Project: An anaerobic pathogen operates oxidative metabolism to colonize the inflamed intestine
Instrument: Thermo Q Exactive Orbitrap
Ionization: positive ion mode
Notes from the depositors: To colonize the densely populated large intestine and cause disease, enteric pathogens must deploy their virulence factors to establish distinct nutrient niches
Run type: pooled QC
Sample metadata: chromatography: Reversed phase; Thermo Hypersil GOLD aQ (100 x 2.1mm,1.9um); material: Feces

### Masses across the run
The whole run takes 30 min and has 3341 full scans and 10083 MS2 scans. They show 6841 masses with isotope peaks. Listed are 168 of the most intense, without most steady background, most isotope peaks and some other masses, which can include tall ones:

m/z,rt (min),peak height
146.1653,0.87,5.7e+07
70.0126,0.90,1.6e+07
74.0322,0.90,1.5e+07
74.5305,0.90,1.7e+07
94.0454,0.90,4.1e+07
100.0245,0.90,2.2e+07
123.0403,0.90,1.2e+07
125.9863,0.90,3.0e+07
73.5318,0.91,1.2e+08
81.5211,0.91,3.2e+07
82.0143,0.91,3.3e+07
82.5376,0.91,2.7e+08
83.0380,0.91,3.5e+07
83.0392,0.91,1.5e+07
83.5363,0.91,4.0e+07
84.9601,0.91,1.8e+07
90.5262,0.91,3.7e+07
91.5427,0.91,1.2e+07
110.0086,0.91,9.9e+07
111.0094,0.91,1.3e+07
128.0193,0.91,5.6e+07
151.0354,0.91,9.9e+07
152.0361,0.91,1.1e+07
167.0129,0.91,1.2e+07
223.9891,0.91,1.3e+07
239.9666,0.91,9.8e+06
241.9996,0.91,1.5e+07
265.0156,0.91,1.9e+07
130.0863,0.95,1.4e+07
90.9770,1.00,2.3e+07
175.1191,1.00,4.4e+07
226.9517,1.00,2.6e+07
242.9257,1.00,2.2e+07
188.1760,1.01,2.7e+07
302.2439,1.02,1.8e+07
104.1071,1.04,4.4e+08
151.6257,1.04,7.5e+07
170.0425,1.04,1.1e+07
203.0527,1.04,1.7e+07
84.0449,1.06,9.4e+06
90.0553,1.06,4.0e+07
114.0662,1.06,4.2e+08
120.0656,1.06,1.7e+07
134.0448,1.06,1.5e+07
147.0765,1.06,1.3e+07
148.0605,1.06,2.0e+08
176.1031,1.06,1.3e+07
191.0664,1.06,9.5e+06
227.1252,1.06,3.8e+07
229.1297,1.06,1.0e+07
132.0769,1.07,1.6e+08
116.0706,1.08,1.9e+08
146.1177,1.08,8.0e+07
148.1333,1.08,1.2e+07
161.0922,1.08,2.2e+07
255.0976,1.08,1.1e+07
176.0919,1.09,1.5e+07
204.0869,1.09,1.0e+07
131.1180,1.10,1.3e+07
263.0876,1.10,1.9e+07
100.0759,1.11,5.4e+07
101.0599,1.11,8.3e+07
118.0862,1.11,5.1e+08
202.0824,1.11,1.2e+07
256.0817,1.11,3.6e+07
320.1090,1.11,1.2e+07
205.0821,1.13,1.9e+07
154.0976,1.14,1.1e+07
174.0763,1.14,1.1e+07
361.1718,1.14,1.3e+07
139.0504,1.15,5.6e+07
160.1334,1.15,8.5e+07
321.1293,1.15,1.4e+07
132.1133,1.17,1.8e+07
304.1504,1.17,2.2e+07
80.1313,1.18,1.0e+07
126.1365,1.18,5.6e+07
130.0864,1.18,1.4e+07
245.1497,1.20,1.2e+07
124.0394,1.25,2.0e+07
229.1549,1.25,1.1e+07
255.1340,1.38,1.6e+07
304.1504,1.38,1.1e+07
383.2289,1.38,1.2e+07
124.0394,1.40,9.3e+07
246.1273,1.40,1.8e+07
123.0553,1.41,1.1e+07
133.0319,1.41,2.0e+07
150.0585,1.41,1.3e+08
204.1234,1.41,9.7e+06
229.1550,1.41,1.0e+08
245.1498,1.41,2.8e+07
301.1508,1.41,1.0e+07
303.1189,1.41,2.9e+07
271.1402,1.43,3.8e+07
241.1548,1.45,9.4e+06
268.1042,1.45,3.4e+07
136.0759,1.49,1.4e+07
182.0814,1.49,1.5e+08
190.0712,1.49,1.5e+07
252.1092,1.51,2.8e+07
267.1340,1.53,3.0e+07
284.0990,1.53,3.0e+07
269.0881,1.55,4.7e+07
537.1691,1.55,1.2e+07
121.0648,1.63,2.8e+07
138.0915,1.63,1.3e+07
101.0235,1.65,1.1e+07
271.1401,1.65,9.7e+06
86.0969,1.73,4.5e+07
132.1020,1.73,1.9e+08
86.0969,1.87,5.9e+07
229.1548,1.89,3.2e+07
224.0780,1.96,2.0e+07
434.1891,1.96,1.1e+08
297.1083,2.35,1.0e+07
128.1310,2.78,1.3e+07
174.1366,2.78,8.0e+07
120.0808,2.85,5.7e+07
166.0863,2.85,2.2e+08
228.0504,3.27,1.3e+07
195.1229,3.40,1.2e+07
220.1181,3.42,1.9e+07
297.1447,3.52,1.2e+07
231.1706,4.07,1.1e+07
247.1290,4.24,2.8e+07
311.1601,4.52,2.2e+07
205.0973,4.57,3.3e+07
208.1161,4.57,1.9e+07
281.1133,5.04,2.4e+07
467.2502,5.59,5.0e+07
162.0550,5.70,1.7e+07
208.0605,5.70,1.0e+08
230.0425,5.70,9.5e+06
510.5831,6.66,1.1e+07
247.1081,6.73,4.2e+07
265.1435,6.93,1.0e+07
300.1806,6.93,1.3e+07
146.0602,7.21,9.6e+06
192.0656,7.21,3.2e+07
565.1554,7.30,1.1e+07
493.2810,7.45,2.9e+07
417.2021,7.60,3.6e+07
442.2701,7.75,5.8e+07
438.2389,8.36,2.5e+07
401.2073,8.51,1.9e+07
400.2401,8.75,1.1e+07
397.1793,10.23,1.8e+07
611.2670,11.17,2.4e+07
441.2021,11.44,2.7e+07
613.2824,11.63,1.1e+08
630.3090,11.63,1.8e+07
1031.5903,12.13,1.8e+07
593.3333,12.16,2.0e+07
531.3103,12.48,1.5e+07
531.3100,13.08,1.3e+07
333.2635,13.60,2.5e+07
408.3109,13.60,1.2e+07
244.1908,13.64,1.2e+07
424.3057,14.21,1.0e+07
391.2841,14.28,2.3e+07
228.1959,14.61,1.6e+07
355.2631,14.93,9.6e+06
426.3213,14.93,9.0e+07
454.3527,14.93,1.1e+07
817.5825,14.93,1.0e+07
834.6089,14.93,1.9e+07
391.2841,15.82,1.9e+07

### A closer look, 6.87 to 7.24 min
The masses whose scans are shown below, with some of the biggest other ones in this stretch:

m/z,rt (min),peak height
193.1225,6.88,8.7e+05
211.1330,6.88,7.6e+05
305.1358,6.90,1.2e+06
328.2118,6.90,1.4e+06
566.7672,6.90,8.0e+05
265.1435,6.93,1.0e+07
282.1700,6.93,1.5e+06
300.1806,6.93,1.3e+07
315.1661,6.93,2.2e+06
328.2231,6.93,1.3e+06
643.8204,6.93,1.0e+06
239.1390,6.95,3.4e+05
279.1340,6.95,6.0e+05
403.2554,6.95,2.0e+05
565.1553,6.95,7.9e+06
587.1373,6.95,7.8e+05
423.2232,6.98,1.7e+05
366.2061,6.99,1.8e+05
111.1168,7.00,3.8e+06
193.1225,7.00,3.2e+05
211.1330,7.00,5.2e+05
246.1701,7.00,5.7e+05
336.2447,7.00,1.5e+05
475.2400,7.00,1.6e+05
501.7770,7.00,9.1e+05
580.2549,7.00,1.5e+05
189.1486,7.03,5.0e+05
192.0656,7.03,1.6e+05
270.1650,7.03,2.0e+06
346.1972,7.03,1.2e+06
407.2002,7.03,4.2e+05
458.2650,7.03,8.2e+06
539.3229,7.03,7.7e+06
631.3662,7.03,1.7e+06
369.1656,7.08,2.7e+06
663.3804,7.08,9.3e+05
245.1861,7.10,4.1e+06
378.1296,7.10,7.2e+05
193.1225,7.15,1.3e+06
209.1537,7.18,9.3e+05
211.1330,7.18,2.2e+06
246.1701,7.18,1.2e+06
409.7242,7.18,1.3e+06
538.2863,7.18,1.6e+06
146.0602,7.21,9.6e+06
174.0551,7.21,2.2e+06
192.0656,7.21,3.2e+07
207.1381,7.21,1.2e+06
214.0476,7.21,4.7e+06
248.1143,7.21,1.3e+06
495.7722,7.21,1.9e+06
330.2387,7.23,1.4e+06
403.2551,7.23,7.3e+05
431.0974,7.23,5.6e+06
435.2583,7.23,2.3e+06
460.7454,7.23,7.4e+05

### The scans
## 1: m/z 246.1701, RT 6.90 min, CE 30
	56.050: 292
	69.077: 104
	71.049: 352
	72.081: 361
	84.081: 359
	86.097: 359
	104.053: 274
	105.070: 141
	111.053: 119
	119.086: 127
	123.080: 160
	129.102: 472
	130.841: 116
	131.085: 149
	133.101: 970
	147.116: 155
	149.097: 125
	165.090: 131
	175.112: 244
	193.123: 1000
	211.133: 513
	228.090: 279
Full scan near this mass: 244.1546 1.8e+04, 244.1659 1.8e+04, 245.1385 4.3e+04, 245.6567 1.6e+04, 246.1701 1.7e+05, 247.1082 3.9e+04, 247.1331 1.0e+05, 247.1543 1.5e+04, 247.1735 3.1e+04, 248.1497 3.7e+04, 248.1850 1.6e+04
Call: Ion formula C12H24NO4+; adduct and structure open. (p = 1.00).
Fragment ions: 211.133 = C12H19O3+; 193.123 = C12H17O2+; 175.112 = C12H15O+; 165.090 = C10H13O2+; 149.097 = C10H13O+; 133.101 = C10H13+; 131.085 = C10H11+; 123.080 = C8H11O+; 119.086 = C9H11+; 105.070 = C8H9+; 71.049 = C4H7O+

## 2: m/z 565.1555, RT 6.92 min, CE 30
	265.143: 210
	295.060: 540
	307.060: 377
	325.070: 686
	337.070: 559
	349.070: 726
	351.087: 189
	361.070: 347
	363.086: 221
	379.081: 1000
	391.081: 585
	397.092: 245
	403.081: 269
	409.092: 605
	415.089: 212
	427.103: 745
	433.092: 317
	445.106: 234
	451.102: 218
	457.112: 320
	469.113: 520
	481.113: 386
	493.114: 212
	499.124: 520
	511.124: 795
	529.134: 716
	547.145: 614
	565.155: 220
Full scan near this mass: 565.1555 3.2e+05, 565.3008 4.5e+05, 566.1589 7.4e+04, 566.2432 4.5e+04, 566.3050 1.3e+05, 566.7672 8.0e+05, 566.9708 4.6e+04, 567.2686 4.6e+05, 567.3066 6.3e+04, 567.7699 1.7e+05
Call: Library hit: Isoschaftoside; C26H28O14; [M+H]+; O=c1cc(-c2ccc(O)cc2)oc2c(C3OC(CO)C(O)C(O)C3O)c(O)c(C3OCC(O)C(O)C3O)c(O)c12.
Fragment ions: 565.155 = precursor; 547.145 = C26H27O13+; 529.134 = C26H25O12+; 511.124 = C26H23O11+; 499.124 = C25H23O11+; 493.114 = C26H21O10+; 481.113 = C25H21O10+; 469.113 = C24H21O10+; 451.102 = C24H19O9+; 433.092 = C24H17O8+; 427.103 = C22H19O9+; 403.081 = C23H15O7+; 397.092 = C21H17O8+; 351.087 = C20H15O6+; 337.070 = C19H13O6+; 325.070 = C18H13O6+; 307.060 = C18H11O5+; 295.060 = C17H11O5+

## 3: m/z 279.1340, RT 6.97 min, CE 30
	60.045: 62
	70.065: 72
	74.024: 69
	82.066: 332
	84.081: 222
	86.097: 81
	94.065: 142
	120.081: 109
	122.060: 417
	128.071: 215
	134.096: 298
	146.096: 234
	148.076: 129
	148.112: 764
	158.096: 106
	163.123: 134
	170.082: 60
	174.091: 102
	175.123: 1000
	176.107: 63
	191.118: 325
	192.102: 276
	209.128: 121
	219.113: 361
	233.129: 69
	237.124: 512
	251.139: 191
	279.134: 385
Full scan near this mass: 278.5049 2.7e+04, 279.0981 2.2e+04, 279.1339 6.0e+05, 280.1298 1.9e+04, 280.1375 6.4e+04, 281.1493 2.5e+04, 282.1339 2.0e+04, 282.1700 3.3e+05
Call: Best ion formula, uncertain: C14H19N2O4+. (p = 0.52).
Fragment ions: 279.134 = precursor; 251.139 = C13H19N2O3+; 237.124 = C12H17N2O3+; 233.129 = C13H17N2O2+; 219.113 = C12H15N2O2+; 209.128 = C11H17N2O2+; 192.102 = C11H14NO2+; 191.118 = C11H15N2O+; 176.107 = C11H14NO+; 175.123 = C11H15N2+; 174.091 = C11H12NO+; 170.082 = C8H12NO3+; 163.123 = C10H15N2+; 158.096 = C11H12N+; 148.112 = C10H14N+; 148.076 = C9H10NO+; 146.096 = C10H12N+; 134.096 = C9H12N+; 128.071 = C6H10NO2+; 122.060 = C7H8NO+; 120.081 = C8H10N+; 94.065 = C6H8N+; 86.097 = C5H12N+; 84.081 = C5H10N+; 82.066 = C5H8N+; 74.024 = C2H4NO2+; 70.065 = C4H8N+; 60.045 = C2H6NO+

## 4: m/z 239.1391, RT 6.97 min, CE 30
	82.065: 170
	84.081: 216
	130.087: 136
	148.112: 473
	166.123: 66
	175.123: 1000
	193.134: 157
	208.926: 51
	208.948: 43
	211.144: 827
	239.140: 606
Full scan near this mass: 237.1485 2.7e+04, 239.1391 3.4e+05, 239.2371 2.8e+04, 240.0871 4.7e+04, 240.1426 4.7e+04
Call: Best ion formula, uncertain: C12H19N2O3+. (p = 0.82).
Fragment ions: 239.140 = precursor; 211.144 = C11H19N2O2+; 193.134 = C11H17N2O+; 175.123 = C11H15N2+; 166.123 = C10H16NO+; 148.112 = C10H14N+; 130.087 = C6H12NO2+; 84.081 = C5H10N+; 82.065 = C5H8N+
Chance of each structure for C12H18N2O3 [M+H]+: 2-amino-6-(2-formyl-5-methylpyrrol-1-yl)hexanoic acid, Cc1ccc(C=O)n1CCCCC(N)C(=O)O (in silico), p=19%; none of these, p=81%

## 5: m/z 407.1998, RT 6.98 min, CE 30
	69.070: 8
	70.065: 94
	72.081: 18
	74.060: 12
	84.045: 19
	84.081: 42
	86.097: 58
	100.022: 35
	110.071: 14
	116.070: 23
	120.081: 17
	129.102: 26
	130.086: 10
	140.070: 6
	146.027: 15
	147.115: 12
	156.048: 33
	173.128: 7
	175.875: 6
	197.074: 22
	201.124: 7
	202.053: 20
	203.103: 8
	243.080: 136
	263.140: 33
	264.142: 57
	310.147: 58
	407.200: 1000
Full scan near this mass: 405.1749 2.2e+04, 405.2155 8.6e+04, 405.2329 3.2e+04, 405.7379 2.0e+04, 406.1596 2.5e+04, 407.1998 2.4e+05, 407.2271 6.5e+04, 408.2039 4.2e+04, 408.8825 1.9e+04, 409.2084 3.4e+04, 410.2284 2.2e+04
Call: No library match. Formula candidates: C21H31N2O4S+, score 0.58. The first would be C21H30N2O4S as [M+H]+. Under C21H31N2O4S+: fragment formulas: 310.147 C16H24NO3S+, 264.142 C15H22NOS+, 263.140 C14H19N2O3+, 243.080 C10H15N2O3S+, 203.103 C8H15N2O4+, 202.053 C8H12NO3S+, 201.124 C9H17N2O3+, 197.074 C9H13N2OS+, 156.048 C7H10NOS+, 146.027 C5H8NO2S+, 140.070 C7H10NO2+, 130.086 C6H12NO2+, 129.102 C6H13N2O+, 120.081 C8H10N+, 116.070 C5H10NO2+, 100.022 C4H6NS+, 86.097 C5H12N+, 84.081 C5H10N+, 84.045 C4H6NO+, 74.060 C3H8NO+, 72.081 C4H10N+, 70.065 C4H8N+, 69.070 C5H9+.

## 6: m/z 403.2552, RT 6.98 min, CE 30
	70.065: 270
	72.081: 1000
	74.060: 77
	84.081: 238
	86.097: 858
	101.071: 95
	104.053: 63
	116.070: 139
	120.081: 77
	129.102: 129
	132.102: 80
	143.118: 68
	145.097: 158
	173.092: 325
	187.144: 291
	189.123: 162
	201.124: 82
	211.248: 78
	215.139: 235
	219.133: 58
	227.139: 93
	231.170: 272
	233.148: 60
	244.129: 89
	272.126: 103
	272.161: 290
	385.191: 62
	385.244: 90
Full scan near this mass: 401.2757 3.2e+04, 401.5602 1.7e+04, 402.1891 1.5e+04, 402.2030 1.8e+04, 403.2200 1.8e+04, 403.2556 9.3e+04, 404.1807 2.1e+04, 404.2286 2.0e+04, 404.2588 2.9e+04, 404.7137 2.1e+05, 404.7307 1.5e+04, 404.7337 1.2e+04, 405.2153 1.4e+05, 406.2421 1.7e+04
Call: C18H35N4O6+; most likely C18H34N4O6 as [M+H]+. No structure assigned. (p = 0.85).
Fragment ions: 385.244 = C18H33N4O5+; 272.161 = C12H22N3O4+; 272.126 = C13H20O6+•; 244.129 = C10H18N3O4+; 231.170 = C11H23N2O3+; 227.139 = C11H19N2O3+; 219.133 = C9H19N2O4+; 215.139 = C10H19N2O3+; 201.124 = C9H17N2O3+; 189.123 = C8H17N2O3+; 187.144 = C9H19N2O2+; 173.092 = C7H13N2O3+; 145.097 = C6H13N2O2+; 143.118 = C7H15N2O+; 132.102 = C6H14NO2+; 129.102 = C6H13N2O+; 120.081 = C8H10N+; 116.070 = C5H10NO2+; 101.071 = C4H9N2O+; 86.097 = C5H12N+; 84.081 = C5H10N+; 74.060 = C3H8NO+; 72.081 = C4H10N+; 70.065 = C4H8N+

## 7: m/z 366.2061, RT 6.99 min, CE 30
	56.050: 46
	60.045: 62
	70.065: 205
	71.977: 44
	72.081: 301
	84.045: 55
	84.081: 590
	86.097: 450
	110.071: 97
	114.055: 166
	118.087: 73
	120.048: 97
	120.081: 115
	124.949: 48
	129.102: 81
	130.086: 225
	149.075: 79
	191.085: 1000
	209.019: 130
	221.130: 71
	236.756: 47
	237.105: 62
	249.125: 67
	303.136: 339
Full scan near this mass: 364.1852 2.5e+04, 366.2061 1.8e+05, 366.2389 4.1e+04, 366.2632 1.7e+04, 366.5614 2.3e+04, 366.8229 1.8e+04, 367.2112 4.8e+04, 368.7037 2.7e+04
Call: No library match. Formula candidates: C15H32N3O5S+, score 0.35. Low-mass fragments fit 130.086 C6H12NO2+, 129.102 C6H13N2O+, 120.081 C8H10N+, 114.055 C5H8NO2+, 110.071 C5H8N3+, 86.097 C5H12N+, 84.081 C5H10N+, 84.045 C4H6NO+, 72.081 C4H10N+, 70.065 C4H8N+, 60.045 C2H6NO+.

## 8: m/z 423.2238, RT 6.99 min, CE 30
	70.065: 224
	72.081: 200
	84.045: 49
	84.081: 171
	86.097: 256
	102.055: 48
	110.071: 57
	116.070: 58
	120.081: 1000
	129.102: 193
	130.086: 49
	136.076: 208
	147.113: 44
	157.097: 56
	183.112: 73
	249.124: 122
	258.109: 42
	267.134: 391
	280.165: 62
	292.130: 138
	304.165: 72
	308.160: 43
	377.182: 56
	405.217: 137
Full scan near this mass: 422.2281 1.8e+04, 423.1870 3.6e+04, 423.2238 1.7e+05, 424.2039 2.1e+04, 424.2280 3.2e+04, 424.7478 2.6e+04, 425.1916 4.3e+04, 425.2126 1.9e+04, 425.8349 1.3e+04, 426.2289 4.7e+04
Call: C20H31N4O6+; most likely C20H30N4O6 as [M+H]+. No structure assigned. (p = 0.95).
Fragment ions: 377.182 = C18H25N4O5+; 304.165 = C16H22N3O3+; 292.130 = C14H18N3O4+; 280.165 = C14H22N3O3+; 267.134 = C13H19N2O4+; 258.109 = C10H16N3O5+; 249.124 = C13H17N2O3+; 183.112 = C9H15N2O2+; 157.097 = C7H13N2O2+; 147.113 = C6H15N2O2+; 136.076 = C8H10NO+; 130.086 = C6H12NO2+; 129.102 = C6H13N2O+; 120.081 = C8H10N+; 116.070 = C5H10NO2+; 110.071 = C5H8N3+; 102.055 = C4H8NO2+; 86.097 = C5H12N+; 84.081 = C5H10N+; 84.045 = C4H6NO+; 72.081 = C4H10N+; 70.065 = C4H8N+

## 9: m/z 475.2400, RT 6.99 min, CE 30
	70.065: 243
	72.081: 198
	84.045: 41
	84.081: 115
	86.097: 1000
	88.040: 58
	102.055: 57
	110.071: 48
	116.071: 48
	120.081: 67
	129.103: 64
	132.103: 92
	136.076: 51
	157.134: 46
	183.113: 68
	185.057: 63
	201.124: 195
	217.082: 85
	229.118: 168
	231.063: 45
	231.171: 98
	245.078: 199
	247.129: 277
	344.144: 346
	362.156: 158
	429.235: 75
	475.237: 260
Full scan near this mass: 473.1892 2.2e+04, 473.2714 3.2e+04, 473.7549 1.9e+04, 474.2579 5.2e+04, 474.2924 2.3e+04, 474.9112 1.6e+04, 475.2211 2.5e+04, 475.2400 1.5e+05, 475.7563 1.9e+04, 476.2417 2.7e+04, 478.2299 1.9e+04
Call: C20H35N4O9+; most likely C20H34N4O9 as [M+H]+. No structure assigned. (p = 0.97).
Fragment ions: 475.237 = precursor; 429.235 = C19H33N4O7+; 362.156 = C14H24N3O8+; 247.129 = C10H19N2O5+; 245.078 = C9H13N2O6+; 231.171 = C11H23N2O3+; 229.118 = C10H17N2O4+; 217.082 = C8H13N2O5+; 201.124 = C9H17N2O3+; 185.057 = C7H9N2O4+; 183.113 = C9H15N2O2+; 157.134 = C8H17N2O+; 136.076 = C8H10NO+; 132.103 = C6H14NO2+; 129.103 = C6H13N2O+; 120.081 = C8H10N+; 116.071 = C5H10NO2+; 110.071 = C5H8N3+; 102.055 = C4H8NO2+; 88.040 = C3H6NO2+; 86.097 = C5H12N+; 84.081 = C5H10N+; 84.045 = C4H6NO+; 72.081 = C4H10N+; 70.065 = C4H8N+

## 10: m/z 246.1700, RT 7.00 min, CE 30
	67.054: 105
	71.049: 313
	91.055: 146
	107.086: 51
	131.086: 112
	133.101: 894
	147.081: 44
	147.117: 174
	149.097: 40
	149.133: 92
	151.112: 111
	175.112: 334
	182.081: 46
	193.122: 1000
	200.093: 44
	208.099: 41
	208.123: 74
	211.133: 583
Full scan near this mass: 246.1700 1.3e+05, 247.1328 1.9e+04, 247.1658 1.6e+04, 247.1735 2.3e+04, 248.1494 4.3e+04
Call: C12H24NO4+; most likely C12H20O4 as [M+NH4]+. No structure assigned. (p = 0.95).
Fragment ions: 211.133 = C12H19O3+; 193.122 = C12H17O2+; 175.112 = C12H15O+; 151.112 = C10H15O+; 149.133 = C11H17+; 149.097 = C10H13O+; 147.117 = C11H15+; 147.081 = C10H11O+; 133.101 = C10H13+; 131.086 = C10H11+; 107.086 = C8H11+; 91.055 = C7H7+; 71.049 = C4H7O+; 67.054 = C5H7+
Chance of each structure for C12H20O4 [M+NH4]+: 11-hydroxy-9,10-dihydrojasmonic acid, CC(O)CCCC1C(=O)CCC1CC(=O)O, p=18%; 12-hydroxy-9,10-dihydrojasmonic acid, O=C(O)CC1CCC(=O)C1CCCCCO, p=3%; none of these, p=79%

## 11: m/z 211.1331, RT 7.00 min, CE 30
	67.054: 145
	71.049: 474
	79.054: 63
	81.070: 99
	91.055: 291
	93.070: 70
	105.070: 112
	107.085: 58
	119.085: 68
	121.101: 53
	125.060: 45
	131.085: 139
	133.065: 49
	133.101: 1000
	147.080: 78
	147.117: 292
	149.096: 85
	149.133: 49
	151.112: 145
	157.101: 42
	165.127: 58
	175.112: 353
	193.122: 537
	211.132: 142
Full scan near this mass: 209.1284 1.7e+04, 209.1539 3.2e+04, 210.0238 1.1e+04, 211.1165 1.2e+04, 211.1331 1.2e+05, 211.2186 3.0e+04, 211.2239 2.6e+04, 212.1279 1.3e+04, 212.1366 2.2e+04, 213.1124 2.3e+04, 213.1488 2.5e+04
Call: Ion formula C12H19O3+; adduct and structure open. (p = 1.00).
Fragment ions: 211.132 = precursor; 193.122 = C12H17O2+; 175.112 = C12H15O+; 165.127 = C11H17O+; 157.101 = C12H13+; 151.112 = C10H15O+; 149.133 = C11H17+; 149.096 = C10H13O+; 147.117 = C11H15+; 147.080 = C10H11O+; 133.101 = C10H13+; 133.065 = C9H9O+; 131.085 = C10H11+; 125.060 = C7H9O2+; 121.101 = C9H13+; 119.085 = C9H11+; 107.085 = C8H11+; 105.070 = C8H9+; 93.070 = C7H9+; 91.055 = C7H7+; 81.070 = C6H9+; 79.054 = C6H7+; 71.049 = C4H7O+; 67.054 = C5H7+

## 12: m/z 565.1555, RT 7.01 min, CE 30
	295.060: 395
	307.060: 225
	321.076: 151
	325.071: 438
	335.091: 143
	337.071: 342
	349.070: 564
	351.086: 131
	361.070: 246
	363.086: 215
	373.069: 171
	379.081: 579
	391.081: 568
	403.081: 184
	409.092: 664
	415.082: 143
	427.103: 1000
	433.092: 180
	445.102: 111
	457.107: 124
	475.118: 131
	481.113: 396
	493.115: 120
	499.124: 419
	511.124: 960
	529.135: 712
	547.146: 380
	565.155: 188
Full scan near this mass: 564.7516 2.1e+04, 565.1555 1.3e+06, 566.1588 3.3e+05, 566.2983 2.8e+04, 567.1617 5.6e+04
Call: Level 2: Isoschaftoside | C26H28O14 | [M+H]+ | O=c1cc(-c2ccc(O)cc2)oc2c(C3OC(CO)C(O)C(O)C3O)c(O)c(C3OCC(O)C(O)C3O)c(O)c12 The isomer Schaftoside (O=c1cc(-c2ccc(O)cc2)oc2c(C3OCC(O)C(O)C3O)c(O)c(C3OC(CO)C(O)C(O)C3O)c(O)c12) fits about as well.
Fragment ions: 565.155 = precursor; 547.146 = C26H27O13+; 529.135 = C26H25O12+; 511.124 = C26H23O11+; 499.124 = C25H23O11+; 493.115 = C26H21O10+; 481.113 = C25H21O10+; 433.092 = C24H17O8+; 427.103 = C22H19O9+; 403.081 = C23H15O7+; 351.086 = C20H15O6+; 337.071 = C19H13O6+; 335.091 = C20H15O5+; 325.071 = C18H13O6+; 321.076 = C19H13O5+; 307.060 = C18H11O5+; 295.060 = C17H11O5+

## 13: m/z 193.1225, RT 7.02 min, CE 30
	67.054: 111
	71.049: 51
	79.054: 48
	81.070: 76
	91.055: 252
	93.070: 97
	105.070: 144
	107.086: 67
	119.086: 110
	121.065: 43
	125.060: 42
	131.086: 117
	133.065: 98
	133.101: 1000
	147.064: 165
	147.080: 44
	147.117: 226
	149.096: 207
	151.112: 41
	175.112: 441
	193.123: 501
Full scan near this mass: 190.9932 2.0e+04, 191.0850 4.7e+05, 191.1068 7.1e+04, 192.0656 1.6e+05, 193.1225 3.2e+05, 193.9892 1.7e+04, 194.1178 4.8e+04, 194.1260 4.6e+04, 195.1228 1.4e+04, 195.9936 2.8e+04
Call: Elutes with scan 10, and the two masses fit one molecule, C12H20O4, as [M+NH4]+ there and [M+H-2H2O]+ here. So this ion is probably C12H17O2+.
Fragment ions: 193.123 = precursor; 175.112 = C12H15O+; 151.112 = C10H15O+; 149.096 = C10H13O+; 147.117 = C11H15+; 147.080 = C10H11O+; 133.101 = C10H13+; 133.065 = C9H9O+; 131.086 = C10H11+; 125.060 = C7H9O2+; 121.065 = C8H9O+; 119.086 = C9H11+; 107.086 = C8H11+; 105.070 = C8H9+; 93.070 = C7H9+; 91.055 = C7H7+; 81.070 = C6H9+; 79.054 = C6H7+; 71.049 = C4H7O+; 67.054 = C5H7+

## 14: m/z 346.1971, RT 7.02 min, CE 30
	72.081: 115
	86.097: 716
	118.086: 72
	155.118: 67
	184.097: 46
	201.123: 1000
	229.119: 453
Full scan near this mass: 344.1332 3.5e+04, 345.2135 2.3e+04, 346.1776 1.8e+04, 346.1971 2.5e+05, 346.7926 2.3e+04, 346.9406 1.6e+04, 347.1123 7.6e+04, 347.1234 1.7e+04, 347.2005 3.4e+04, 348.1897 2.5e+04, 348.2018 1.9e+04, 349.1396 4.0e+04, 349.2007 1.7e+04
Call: C15H28N3O6+; most likely C15H27N3O6 as [M+H]+. No structure assigned. (p = 0.99).
Fragment ions: 229.119 = C10H17N2O4+; 201.123 = C9H17N2O3+; 184.097 = C9H14NO3+; 155.118 = C8H15N2O+; 118.086 = C5H12NO2+; 86.097 = C5H12N+; 72.081 = C4H10N+
Chance of each structure for C15H27N3O6 [M+H]+: Leu-Asp-Val, CC(C)CC(N)C(=O)NC(CC(=O)O)C(=O)NC(C(=O)O)C(C)C, p=14%; Asp-Leu-Val, CC(C)CC(NC(=O)C(N)CC(=O)O)C(=O)NC(C(=O)O)C(C)C, p=13%; Asp-Ile-Val, CCC(C)C(NC(=O)C(N)CC(=O)O)C(=O)NC(C(=O)O)C(C)C, p=8%; Ile-Asp-Val, CCC(C)C(N)C(=O)NC(CC(=O)O)C(=O)NC(C(=O)O)C(C)C, p=5%; none of these, p=60%

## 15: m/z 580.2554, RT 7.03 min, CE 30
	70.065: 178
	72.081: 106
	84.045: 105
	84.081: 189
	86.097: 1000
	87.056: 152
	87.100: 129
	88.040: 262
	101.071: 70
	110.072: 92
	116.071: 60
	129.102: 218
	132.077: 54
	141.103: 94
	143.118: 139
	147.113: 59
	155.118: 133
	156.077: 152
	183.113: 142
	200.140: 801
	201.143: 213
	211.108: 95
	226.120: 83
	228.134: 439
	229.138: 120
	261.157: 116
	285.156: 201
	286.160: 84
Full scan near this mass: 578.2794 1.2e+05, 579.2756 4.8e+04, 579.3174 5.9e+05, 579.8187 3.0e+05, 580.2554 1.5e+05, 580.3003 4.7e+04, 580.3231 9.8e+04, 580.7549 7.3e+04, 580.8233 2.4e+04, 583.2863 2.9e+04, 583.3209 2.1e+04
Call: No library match. Formula candidates: C33H34N5O5+, score 0.08. Low-mass fragments fit 156.077 C6H10N3O2+, 155.118 C8H15N2O+, 147.113 C6H15N2O2+, 143.118 C7H15N2O+, 141.103 C7H13N2O+, 129.102 C6H13N2O+, 116.071 C5H10NO2+, 110.072 C5H8N3+, 101.071 C4H9N2O+, 87.056 C3H7N2O+, 86.097 C5H12N+, 84.081 C5H10N+, 72.081 C4H10N+, 70.065 C4H8N+. The spectrum may be mixed.

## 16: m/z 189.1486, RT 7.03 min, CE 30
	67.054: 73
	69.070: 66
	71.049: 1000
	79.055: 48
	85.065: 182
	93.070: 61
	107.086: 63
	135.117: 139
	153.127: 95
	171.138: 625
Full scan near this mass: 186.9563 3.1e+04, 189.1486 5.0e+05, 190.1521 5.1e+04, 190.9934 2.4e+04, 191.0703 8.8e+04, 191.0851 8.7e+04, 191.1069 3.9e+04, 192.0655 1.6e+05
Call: C10H21O3+; most likely C10H20O3 as [M+H]+. No structure assigned. (p = 0.97).
Fragment ions: 171.138 = C10H19O2+; 153.127 = C10H17O+; 135.117 = C10H15+; 107.086 = C8H11+; 93.070 = C7H9+; 85.065 = C5H9O+; 79.055 = C6H7+; 71.049 = C4H7O+; 69.070 = C5H9+; 67.054 = C5H7+
Chance of each structure for C10H20O3 [M+H]+: 10-Hydroxydecanoic acid, O=C(O)CCCCCCCCCO, p=6%; 2,6-Dimethyl-7-octene-2,3,6-triol, C=CC(C)(O)CCC(O)C(C)(C)O, p=4%; none of these, p=90%

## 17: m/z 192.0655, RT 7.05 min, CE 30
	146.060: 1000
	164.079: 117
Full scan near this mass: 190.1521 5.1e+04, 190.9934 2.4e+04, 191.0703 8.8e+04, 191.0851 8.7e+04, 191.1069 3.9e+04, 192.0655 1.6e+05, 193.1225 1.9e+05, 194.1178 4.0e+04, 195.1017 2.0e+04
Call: C10H10NO3+; most likely C10H9NO3 as [M+H]+. No structure assigned. (p = 0.82).
Fragment ions: 146.060 = C9H8NO+
Chance of each structure for C10H9NO3 [M+H]+: 5-hydroxyindole-3-acetic acid, O=C(O)Cc1c[nH]c2ccc(O)cc12, p=10%; none of these, p=90%

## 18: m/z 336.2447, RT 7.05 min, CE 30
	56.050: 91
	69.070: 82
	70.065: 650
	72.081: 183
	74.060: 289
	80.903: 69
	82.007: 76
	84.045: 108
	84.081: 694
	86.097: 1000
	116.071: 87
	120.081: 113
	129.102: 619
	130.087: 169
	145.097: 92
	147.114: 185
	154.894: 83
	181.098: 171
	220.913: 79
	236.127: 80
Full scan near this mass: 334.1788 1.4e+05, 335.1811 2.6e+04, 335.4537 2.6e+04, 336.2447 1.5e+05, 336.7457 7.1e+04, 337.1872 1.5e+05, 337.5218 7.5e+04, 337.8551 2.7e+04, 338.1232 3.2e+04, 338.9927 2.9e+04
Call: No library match. Formula: undetermined. Low-mass fragments fit 145.097 C6H13N2O2+, 130.087 C6H12NO2+, 129.102 C6H13N2O+, 120.081 C8H10N+, 116.071 C5H10NO2+, 86.097 C5H12N+, 84.081 C5H10N+, 74.060 C3H8NO+, 72.081 C4H10N+, 70.065 C4H8N+, 69.070 C5H9+, 56.050 C3H6N+.

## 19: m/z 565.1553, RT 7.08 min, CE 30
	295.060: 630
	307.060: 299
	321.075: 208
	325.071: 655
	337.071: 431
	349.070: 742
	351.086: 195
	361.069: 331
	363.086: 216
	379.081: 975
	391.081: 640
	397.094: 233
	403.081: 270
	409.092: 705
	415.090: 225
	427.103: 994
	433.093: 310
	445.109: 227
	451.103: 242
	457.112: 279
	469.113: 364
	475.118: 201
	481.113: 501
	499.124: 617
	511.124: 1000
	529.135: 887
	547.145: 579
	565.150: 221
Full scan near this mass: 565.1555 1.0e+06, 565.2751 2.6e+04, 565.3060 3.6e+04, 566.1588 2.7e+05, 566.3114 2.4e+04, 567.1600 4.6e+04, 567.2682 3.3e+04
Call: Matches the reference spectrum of Isoschaftoside. Formula C26H28O14, ion [M+H]+, structure O=c1cc(-c2ccc(O)cc2)oc2c(C3OC(CO)C(O)C(O)C3O)c(O)c(C3OCC(O)C(O)C3O)c(O)c12.
Fragment ions: 565.150 = precursor; 547.145 = C26H27O13+; 529.135 = C26H25O12+; 511.124 = C26H23O11+; 499.124 = C25H23O11+; 481.113 = C25H21O10+; 469.113 = C24H21O10+; 457.112 = C23H21O10+; 451.103 = C24H19O9+; 433.093 = C24H17O8+; 427.103 = C22H19O9+; 403.081 = C23H15O7+; 351.086 = C20H15O6+; 337.071 = C19H13O6+; 325.071 = C18H13O6+; 307.060 = C18H11O5+; 295.060 = C17H11O5+

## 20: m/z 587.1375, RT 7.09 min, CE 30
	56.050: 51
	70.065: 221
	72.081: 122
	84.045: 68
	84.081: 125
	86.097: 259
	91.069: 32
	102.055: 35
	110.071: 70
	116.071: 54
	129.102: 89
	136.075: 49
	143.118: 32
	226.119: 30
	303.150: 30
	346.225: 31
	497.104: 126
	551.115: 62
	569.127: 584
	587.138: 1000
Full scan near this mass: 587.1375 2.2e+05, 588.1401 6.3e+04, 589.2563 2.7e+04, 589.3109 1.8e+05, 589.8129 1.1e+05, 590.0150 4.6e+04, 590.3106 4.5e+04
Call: Elutes with scan 2, and the two masses fit one molecule, C26H28O14, as [M+H]+ there and [M+Na]+ here. Going by this scan only: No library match. Formula: undetermined. Mass differences fit H2O to 569.127, 2 H2O to 551.115. Low-mass fragments fit 143.118 C7H15N2O+, 136.075 C8H10NO+, 129.102 C6H13N2O+, 116.071 C5H10NO2+, 110.071 C5H8N3+, 102.055 C4H8NO2+, 86.097 C5H12N+, 84.081 C5H10N+, 72.081 C4H10N+, 70.065 C4H8N+, 56.050 C3H6N+.

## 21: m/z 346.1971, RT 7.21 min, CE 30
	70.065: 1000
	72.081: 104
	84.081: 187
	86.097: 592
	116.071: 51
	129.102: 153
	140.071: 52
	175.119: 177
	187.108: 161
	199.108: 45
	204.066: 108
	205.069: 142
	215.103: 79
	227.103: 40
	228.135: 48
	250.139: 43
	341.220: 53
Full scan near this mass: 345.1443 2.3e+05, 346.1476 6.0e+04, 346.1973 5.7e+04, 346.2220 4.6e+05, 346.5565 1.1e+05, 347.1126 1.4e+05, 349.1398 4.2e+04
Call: C15H28N3O6+; most likely C15H27N3O6 as [M+H]+. No structure assigned. This scan alone may not settle the call. (p = 0.74) The spectrum may be mixed.
Fragment ions: 250.139 = C9H20N3O5+; 228.135 = C10H18N3O3+; 227.103 = C10H15N2O4+; 215.103 = C9H15N2O4+; 199.108 = C9H15N2O3+; 187.108 = C8H15N2O3+; 140.071 = C7H10NO2+; 129.102 = C6H13N2O+; 116.071 = C5H10NO2+; 86.097 = C5H12N+; 84.081 = C5H10N+; 72.081 = C4H10N+; 70.065 = C4H8N+
Chance of each structure for C15H27N3O6 [M+H]+: Val-Asp-Ile, CCC(C)C(NC(=O)C(CC(=O)O)NC(=O)C(N)C(C)C)C(=O)O, p=6%; CCC(C)C(NC(=O)C(NC(=O)C1CCCN1)C(O)CO)C(=O)O (in silico), p=4%; Asp-Val-Ile, CCC(C)C(NC(=O)C(NC(=O)C(N)CC(=O)O)C(C)C)C(=O)O, p=4%; Val-Asp-Leu, CC(C)CC(NC(=O)C(CC(=O)O)NC(=O)C(N)C(C)C)C(=O)O, p=3%; none of these, p=83%

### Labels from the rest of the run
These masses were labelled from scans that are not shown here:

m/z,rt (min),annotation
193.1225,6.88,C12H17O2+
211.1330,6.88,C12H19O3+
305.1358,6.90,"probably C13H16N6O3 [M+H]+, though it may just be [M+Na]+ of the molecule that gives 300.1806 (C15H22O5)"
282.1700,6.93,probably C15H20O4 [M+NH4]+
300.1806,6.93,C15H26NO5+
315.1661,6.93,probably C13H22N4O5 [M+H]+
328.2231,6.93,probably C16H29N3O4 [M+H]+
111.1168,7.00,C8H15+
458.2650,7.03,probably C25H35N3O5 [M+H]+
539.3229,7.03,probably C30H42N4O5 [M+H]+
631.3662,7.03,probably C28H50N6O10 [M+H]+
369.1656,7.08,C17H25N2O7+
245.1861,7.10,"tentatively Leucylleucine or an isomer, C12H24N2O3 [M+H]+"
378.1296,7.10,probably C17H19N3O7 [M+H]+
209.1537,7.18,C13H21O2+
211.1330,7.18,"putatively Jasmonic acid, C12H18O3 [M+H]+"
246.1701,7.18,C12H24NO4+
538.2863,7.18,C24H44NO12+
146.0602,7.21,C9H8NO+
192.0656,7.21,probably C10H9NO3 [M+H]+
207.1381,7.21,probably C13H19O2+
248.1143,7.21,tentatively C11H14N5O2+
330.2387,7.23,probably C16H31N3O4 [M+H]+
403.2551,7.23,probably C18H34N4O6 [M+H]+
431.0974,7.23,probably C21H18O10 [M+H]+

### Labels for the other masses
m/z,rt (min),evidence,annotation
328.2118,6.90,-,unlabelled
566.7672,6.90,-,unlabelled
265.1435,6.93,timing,probably [M+H-H2O]+ of the molecule that gives 300.1806 (C15H22O5)
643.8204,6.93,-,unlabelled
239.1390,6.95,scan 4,tentatively C12H19N2O3+
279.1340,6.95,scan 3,tentatively C14H19N2O4+
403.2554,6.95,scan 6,probably C18H34N4O6 [M+H]+
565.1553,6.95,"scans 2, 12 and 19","putatively Isoschaftoside, C26H28O14 [M+H]+"
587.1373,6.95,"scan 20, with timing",probably [M+Na]+ of the molecule that gives 565.1553 (putatively Isoschaftoside)
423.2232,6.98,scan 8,probably C20H30N4O6 [M+H]+
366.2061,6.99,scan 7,unlabelled
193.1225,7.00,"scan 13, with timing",probably [M+H-2H2O]+ of the molecule that gives 246.1701 (C12H20O4)
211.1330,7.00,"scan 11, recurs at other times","C12H19O3+ (perhaps background, or a peak's tail)"
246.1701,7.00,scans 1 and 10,probably C12H20O4 [M+NH4]+
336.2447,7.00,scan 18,unlabelled
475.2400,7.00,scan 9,probably C20H34N4O9 [M+H]+
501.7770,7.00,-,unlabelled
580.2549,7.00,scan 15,unlabelled
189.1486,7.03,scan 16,probably C10H20O3 [M+H]+
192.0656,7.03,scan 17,probably C10H9NO3 [M+H]+
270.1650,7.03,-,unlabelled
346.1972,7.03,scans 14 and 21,probably C15H27N3O6 [M+H]+
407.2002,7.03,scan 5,unlabelled
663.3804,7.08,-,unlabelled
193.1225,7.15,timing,probably [M+H-H2O]+ of the molecule that gives 211.1330 (putatively Jasmonic acid)
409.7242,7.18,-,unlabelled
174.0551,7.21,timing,probably [M+H-H2O]+ of the molecule that gives 192.0656 (C10H9NO3)
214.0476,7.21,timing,probably [M+Na]+ of the molecule that gives 192.0656 (C10H9NO3)
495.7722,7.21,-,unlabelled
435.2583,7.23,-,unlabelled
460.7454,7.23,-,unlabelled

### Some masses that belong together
- At 6.93 min, 2 masses probably come from one molecule, C15H22O5: 300.1806 [M+NH4]+ and 265.1435 [M+H-H2O]+.
- At 6.95 min, 2 masses probably come from one molecule, putatively Isoschaftoside (C26H28O14): 565.1553 [M+H]+ and 587.1373 [M+Na]+.
- At 7.00 min, 2 masses probably come from one molecule, C12H20O4: 246.1701 [M+NH4]+ and 193.1225 [M+H-2H2O]+.
- At 7.18 min, 2 masses probably come from one molecule, putatively Jasmonic acid (C12H18O3): 211.1330 [M+H]+ and 193.1225 [M+H-H2O]+.
- At 7.21 min, 3 masses probably come from one molecule, C10H9NO3: 192.0656 [M+H]+, 214.0476 [M+Na]+ and 174.0551 [M+H-H2O]+.